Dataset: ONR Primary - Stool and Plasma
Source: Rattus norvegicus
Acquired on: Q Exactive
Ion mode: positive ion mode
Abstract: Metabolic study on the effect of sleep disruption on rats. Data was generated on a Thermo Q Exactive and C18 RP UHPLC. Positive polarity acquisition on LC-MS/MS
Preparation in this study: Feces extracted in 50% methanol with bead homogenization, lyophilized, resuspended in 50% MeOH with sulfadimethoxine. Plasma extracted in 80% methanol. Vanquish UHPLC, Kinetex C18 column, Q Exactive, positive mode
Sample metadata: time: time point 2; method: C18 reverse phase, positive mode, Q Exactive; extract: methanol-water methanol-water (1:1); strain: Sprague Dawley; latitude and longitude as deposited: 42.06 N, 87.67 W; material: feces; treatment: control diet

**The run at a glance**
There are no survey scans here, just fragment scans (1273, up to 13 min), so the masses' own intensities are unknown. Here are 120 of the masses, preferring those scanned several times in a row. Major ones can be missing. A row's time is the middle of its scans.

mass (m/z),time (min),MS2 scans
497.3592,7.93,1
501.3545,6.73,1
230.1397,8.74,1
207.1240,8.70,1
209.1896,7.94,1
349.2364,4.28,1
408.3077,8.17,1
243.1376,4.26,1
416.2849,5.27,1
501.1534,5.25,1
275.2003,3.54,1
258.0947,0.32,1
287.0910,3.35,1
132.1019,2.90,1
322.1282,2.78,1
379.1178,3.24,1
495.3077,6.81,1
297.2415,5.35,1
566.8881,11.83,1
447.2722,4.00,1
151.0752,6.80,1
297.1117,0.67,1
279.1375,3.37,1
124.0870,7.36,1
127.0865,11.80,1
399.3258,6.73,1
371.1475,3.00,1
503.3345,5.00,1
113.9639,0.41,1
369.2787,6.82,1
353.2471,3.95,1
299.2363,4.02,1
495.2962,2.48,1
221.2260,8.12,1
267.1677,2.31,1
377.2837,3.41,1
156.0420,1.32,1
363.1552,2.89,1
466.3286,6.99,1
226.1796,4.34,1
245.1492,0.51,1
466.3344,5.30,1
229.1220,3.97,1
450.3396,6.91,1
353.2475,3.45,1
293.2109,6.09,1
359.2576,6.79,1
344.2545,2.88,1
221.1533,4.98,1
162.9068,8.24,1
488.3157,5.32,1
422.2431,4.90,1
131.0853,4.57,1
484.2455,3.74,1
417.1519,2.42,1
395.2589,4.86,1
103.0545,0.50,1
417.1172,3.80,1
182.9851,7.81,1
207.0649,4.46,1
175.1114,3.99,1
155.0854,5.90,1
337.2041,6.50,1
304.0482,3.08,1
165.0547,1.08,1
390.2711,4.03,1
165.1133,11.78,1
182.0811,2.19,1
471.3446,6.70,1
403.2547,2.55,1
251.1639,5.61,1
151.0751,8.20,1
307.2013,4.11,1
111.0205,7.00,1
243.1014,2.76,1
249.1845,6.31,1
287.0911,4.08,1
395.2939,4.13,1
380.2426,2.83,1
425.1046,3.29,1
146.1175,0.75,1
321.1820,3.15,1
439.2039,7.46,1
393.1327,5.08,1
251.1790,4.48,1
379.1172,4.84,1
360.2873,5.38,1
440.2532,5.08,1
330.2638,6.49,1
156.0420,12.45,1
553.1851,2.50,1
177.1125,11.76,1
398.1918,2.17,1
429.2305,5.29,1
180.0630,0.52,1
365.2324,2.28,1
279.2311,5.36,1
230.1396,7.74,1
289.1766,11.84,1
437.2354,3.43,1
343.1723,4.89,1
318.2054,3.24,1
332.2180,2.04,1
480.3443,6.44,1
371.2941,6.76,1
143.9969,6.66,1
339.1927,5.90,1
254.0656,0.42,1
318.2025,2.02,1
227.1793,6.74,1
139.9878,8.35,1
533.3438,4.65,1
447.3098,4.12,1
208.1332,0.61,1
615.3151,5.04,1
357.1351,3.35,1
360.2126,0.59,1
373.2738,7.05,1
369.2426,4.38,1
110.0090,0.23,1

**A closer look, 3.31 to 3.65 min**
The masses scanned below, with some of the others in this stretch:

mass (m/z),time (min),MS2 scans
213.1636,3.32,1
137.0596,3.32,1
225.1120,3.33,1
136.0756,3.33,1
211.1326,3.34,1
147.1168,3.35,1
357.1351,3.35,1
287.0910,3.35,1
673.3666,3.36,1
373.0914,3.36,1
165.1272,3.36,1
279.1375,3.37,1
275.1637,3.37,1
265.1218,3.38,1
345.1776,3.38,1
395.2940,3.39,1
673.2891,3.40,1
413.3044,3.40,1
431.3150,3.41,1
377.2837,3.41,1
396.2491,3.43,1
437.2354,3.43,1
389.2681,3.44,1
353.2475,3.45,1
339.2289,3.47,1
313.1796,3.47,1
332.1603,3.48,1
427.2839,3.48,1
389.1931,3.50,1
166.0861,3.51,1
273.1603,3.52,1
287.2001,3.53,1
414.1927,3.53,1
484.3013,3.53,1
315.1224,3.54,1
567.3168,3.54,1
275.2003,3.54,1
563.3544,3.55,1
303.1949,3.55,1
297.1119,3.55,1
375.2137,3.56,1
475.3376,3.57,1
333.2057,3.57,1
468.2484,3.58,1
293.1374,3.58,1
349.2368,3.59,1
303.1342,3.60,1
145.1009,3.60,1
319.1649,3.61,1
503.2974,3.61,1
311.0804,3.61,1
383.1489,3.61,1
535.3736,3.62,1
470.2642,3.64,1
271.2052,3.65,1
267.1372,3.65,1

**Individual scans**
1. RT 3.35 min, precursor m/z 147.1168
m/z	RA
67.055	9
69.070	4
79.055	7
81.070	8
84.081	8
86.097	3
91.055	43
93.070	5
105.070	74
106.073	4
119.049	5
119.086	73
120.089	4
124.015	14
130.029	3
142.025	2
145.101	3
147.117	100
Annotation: Precursor loses C2H4 to 119.086, C3H6 to 105.070, C4H8 to 91.055, C5H8 to 79.055. Small ions: 119.086 C9H11+, 105.070 C8H9+, 91.055 C7H7+, 81.070 C6H9+, 79.055 C6H7+. No formula scored well. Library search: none.

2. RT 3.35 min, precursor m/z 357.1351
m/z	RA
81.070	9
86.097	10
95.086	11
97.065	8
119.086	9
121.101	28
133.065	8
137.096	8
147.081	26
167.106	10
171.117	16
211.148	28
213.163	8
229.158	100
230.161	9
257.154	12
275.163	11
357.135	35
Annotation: C17H25O6S+; most likely C17H24O6S as [M+H]+. No structure assigned. (p = 0.71)

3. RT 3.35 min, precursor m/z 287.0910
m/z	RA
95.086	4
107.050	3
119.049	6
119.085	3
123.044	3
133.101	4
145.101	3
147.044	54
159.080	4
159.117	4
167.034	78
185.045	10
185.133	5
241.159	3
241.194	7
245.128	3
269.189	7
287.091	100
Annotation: [M+H]+ of C16H14O5, probably Sakuranetin, COc1cc(O)c2c(c1)OC(c1ccc(O)cc1)CC2=O. (p = 0.70). Class: Flavonoids.
Chance of each structure for C16H14O5 [M+H]+:
  Sakuranetin, COc1cc(O)c2c(c1)OC(c1ccc(O)cc1)CC2=O (0.70)
  not listed (0.30)

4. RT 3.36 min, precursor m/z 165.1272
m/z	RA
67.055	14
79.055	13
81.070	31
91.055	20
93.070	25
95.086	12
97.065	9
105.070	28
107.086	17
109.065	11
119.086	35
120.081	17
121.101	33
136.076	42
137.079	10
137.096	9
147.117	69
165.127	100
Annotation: Precursor loses H2O to 147.117, C2H4 to 137.096, C2H6O to 119.086, C4H8 to 109.065. Small ions: 147.117 C11H15+, 121.101 C9H13+, 119.086 C9H11+, 105.070 C8H9+, 81.070 C6H9+. No formula scored well. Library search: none.

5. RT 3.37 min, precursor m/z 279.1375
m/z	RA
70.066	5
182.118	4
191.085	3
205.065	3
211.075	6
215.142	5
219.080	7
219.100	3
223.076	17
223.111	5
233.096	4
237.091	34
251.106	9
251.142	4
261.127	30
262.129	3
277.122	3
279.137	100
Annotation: Precursor loses H2O to 261.127, C2H4 to 251.106, C3H6 to 237.091, C4H8 to 223.076. Small ions: 70.066 C4H8N+. Formula candidates: C11H23N2O4S+, score 0.12. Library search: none.

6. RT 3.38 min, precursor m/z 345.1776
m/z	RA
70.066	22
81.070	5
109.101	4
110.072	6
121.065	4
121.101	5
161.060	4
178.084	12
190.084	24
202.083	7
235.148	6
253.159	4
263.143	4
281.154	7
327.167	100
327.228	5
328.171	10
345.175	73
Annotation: Precursor loses H2O to 327.167. Small ions: 121.101 C9H13+, 70.066 C4H8N+. Formula candidates: C20H23F2N2O+, score 0.87. The first would be C20H22F2N2O as [M+H]+. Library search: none.

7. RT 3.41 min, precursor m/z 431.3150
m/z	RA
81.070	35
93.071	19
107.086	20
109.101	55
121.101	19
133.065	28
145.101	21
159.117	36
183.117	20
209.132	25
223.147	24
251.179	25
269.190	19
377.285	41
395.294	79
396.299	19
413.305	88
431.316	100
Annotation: Precursor loses H2O to 413.305, 2 H2O to 395.294, 3 H2O to 377.285. Small ions: 159.117 C12H15+, 145.101 C11H13+, 109.101 C8H13+, 107.086 C8H11+, 81.070 C6H9+. No formula scored well. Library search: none.

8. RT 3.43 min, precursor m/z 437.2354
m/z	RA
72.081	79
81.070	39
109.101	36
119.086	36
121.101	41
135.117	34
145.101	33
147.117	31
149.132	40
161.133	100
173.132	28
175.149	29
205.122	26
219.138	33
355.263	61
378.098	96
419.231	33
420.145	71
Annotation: Small ions: 161.133 C12H17+, 149.132 C11H17+, 121.101 C9H13+, 81.070 C6H9+, 72.081 C4H10N+. No formula scored well. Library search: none.

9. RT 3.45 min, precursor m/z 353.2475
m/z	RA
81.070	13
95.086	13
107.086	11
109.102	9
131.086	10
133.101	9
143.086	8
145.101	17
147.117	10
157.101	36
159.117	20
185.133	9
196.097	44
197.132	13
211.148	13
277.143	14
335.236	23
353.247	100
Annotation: The ion is C24H33O2+. (p = 0.94) Class: Steroids and steroid derivatives. A better scan would help confirm this.

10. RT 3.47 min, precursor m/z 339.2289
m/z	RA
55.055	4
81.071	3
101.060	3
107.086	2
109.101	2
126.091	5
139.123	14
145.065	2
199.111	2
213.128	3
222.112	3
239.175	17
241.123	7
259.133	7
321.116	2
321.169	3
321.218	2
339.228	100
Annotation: Precursor loses H2O to 321.218. Small ions: 139.123 C8H15N2+, 126.091 C7H12NO+, 109.101 C8H13+, 107.086 C8H11+, 101.060 C5H9O2+. No formula scored well. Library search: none.

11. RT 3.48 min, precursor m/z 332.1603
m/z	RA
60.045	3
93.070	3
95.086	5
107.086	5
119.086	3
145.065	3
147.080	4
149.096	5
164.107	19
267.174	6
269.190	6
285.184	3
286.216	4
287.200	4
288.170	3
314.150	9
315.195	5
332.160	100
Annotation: Precursor loses H2O to 314.150. Ion formula probably C17H22N3O4+. (p = 0.50)

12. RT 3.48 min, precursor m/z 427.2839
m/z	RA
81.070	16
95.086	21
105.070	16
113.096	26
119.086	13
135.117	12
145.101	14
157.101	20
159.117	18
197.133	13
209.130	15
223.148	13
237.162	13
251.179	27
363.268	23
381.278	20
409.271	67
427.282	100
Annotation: Precursor loses CH2O2 + H2O to 363.268. The ion is C27H39O4+. (p = 1.00) Class: Steroids and steroid derivatives.

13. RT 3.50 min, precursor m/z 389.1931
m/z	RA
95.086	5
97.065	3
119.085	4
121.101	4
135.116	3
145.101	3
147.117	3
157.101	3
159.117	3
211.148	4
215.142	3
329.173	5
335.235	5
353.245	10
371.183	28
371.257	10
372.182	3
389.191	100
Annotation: Precursor loses H2O to 371.183, C2H4O2 to 329.173. Small ions: 157.101 C12H13+, 147.117 C11H15+, 121.101 C9H13+, 119.085 C9H11+, 95.086 C7H11+. No formula scored well. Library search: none.

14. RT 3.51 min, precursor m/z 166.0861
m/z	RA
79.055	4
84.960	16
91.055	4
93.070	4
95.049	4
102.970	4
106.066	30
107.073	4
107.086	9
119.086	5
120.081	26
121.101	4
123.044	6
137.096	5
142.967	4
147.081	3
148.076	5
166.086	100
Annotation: Precursor loses H2O to 148.076, CH2O2 to 120.081, C2H4O2 to 106.066, C2H5NO2 to 91.055. C9H12NO2+; most likely C9H11NO2 as [M+H]+. No structure assigned. (p = 0.70).
Chance of each structure for C9H11NO2 [M+H]+:
  3-(4-Aminophenyl)propionic acid, Nc1ccc(CCC(=O)O)cc1 (0.17)
  not listed (0.83)

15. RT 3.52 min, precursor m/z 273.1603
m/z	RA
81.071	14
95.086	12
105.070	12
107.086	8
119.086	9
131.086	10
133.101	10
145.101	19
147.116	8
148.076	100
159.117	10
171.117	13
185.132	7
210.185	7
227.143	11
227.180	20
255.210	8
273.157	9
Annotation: Ion formula probably C16H21N2O2+. A better scan would help confirm this. (p = 0.55)

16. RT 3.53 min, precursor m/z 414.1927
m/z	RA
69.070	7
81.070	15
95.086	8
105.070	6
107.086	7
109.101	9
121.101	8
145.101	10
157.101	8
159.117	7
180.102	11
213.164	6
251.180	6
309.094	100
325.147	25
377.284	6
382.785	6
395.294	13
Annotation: Small ions: 157.101 C12H13+, 145.101 C11H13+, 121.101 C9H13+, 109.101 C8H13+, 81.070 C6H9+. No formula scored well. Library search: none.

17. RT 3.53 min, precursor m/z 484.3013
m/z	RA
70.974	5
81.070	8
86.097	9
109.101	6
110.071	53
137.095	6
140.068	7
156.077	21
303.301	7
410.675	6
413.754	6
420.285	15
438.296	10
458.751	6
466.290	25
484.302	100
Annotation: Precursor loses CH2O2 to 438.296, CH2O2 + H2O to 420.285. C24H42N3O7+; most likely C24H41N3O7 as [M+H]+. No structure assigned. (p = 0.75) Class: Carboxylic acids and derivatives. A better scan would help confirm this.

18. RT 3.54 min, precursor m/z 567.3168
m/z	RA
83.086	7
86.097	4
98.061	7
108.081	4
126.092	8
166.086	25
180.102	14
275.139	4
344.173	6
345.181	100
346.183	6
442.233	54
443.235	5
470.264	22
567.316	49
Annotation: Small ions: 126.092 C7H12NO+, 98.061 C5H8NO+, 83.086 C6H11+. No formula scored well. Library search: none.

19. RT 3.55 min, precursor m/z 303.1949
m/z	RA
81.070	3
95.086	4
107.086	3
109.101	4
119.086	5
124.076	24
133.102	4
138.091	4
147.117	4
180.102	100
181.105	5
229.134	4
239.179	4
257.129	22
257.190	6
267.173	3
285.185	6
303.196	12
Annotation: Ion formula probably C19H27O3+. Some main peaks are unassigned, so the spectrum may be mixed.

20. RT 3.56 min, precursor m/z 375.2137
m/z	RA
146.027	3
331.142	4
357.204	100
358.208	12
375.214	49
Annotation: Precursor loses H2O to 357.204. Tentatively Prostaglandin E2, CCCCCC(O)C=CC1C(O)CC(=O)C1CC=CCCCC(=O)O or a related isomer (C20H32O5, [M+Na]+). (p = 0.59).
Chance of each structure for C20H32O5 [M+Na]+:
  Prostaglandin E2, CCCCCC(O)C=CC1C(O)CC(=O)C1CC=CCCCC(=O)O (0.38)
  PGI2, CCCCCC(O)C=CC1C(O)CC2OC(=CCCCC(=O)O)CC21 (0.27)
  Prostaglandin H2, CCCCCC(O)C=CC1C2CC(OO2)C1CC=CCCCC(=O)O (0.08)
  not listed (0.27)

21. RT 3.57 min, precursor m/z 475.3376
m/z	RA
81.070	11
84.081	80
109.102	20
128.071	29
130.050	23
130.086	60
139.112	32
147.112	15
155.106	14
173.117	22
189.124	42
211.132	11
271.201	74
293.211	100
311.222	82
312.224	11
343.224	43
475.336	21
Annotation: Ion formula probably C24H47N2O7+. (p = 0.59)

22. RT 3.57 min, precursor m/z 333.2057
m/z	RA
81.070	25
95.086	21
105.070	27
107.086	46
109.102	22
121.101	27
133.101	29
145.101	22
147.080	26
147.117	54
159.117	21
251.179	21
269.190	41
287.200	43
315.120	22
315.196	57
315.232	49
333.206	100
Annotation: Precursor loses H2O to 315.196, CH2O2 to 287.200, CH2O2 + H2O to 269.190. C20H29O4+; most likely C20H28O4 as [M+H]+. No structure assigned. (p = 0.73)

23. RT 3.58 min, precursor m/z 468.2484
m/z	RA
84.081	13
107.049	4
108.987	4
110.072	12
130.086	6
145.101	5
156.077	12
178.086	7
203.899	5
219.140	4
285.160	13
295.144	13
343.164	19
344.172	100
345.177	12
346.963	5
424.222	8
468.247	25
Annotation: Ion formula probably C26H34N3O5+. Possibly formed in the source. (p = 0.70)

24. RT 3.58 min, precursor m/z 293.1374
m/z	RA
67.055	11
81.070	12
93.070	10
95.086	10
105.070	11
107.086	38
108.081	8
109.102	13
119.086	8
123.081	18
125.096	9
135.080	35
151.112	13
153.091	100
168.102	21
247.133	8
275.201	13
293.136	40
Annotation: C16H21O5+; most likely C16H20O5 as [M+H]+. No structure assigned. (p = 0.71)

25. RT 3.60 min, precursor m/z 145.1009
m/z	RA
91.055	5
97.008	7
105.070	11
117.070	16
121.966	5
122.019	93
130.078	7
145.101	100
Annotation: Precursor loses C2H4 to 117.070. The ion is C11H13+.

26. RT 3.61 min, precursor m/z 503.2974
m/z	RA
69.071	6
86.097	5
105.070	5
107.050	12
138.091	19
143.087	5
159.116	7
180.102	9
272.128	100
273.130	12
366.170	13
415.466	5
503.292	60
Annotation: Small ions: 138.091 C8H12NO+, 107.050 C7H7O+, 105.070 C8H9+, 86.097 C5H12N+. No formula scored well. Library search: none.

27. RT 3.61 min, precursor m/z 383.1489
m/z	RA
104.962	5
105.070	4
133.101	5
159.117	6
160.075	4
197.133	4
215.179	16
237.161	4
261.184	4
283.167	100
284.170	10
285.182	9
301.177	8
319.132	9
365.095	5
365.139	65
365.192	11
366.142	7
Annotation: Precursor loses H2O to 365.139. Ion formula probably C17H28NaO6S+. (p = 0.64)

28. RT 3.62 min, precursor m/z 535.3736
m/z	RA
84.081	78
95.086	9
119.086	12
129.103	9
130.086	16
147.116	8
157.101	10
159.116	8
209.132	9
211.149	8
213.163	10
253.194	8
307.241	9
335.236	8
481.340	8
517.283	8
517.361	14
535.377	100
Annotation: C30H51N2O6+; most likely C30H50N2O6 as [M+H]+. No structure assigned. (p = 0.90). Class: Steroids and steroid derivatives.
Chance of each structure for C30H50N2O6 [M+H]+:
  CC(C=CC(=O)NC(CCCCN)C(=O)O)C1CCC2C3C(O)C(O)C4CC(O)CCC4(C)C3CCC12C (in silico) (0.10)
  CC(=CCC(=O)NC(CCCCN)C(=O)O)C1CCC2C3C(O)CC4CC(O)CCC4(C)C3CC(O)C12C (in silico) (0.03)
  not listed (0.87)

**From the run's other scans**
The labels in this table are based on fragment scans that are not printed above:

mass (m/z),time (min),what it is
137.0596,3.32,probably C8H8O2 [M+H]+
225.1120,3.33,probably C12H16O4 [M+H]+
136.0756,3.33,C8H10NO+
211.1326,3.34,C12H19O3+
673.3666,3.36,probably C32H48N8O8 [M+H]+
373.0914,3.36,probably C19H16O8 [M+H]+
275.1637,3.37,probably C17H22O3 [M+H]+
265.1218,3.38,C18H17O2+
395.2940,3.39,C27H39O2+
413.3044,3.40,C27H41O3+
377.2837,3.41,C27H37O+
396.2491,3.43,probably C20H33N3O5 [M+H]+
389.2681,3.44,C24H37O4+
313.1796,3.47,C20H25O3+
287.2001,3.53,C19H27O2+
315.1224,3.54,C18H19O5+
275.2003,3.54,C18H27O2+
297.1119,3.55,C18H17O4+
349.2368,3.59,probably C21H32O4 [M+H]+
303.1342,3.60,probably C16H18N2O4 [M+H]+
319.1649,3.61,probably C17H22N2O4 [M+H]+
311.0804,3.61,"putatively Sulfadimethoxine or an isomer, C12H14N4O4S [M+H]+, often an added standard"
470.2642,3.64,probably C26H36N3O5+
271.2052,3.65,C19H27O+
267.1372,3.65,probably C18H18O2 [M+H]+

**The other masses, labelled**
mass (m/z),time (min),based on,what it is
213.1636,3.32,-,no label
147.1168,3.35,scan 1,no label
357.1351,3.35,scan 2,probably C17H24O6S [M+H]+
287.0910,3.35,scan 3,"likely Sakuranetin, C16H14O5 [M+H]+"
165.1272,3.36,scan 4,no label
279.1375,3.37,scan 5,no label
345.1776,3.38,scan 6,no label
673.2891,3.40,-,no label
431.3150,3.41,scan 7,no label
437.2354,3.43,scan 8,no label
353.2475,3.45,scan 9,probably C24H33O2+
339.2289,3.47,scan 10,no label
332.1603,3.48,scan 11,tentatively C17H22N3O4+
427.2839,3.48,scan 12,C27H39O4+
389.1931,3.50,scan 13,no label
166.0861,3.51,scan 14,probably C9H11NO2 [M+H]+
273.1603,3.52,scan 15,tentatively C16H21N2O2+
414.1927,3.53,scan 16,no label
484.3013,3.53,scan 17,probably C24H41N3O7 [M+H]+
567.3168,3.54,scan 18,no label
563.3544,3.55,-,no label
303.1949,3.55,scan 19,tentatively C19H27O3+ (the spectrum may be mixed)
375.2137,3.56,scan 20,"tentatively Prostaglandin E2 or an isomer, C20H32O5 [M+Na]+"
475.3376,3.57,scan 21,tentatively C24H47N2O7+
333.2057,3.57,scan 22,probably C20H28O4 [M+H]+
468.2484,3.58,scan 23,tentatively C26H34N3O5+
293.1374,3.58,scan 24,probably C16H20O5 [M+H]+
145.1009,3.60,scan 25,probably C11H13+
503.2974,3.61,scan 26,no label
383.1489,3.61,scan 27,tentatively C17H28NaO6S+
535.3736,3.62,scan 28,probably C30H50N2O6 [M+H]+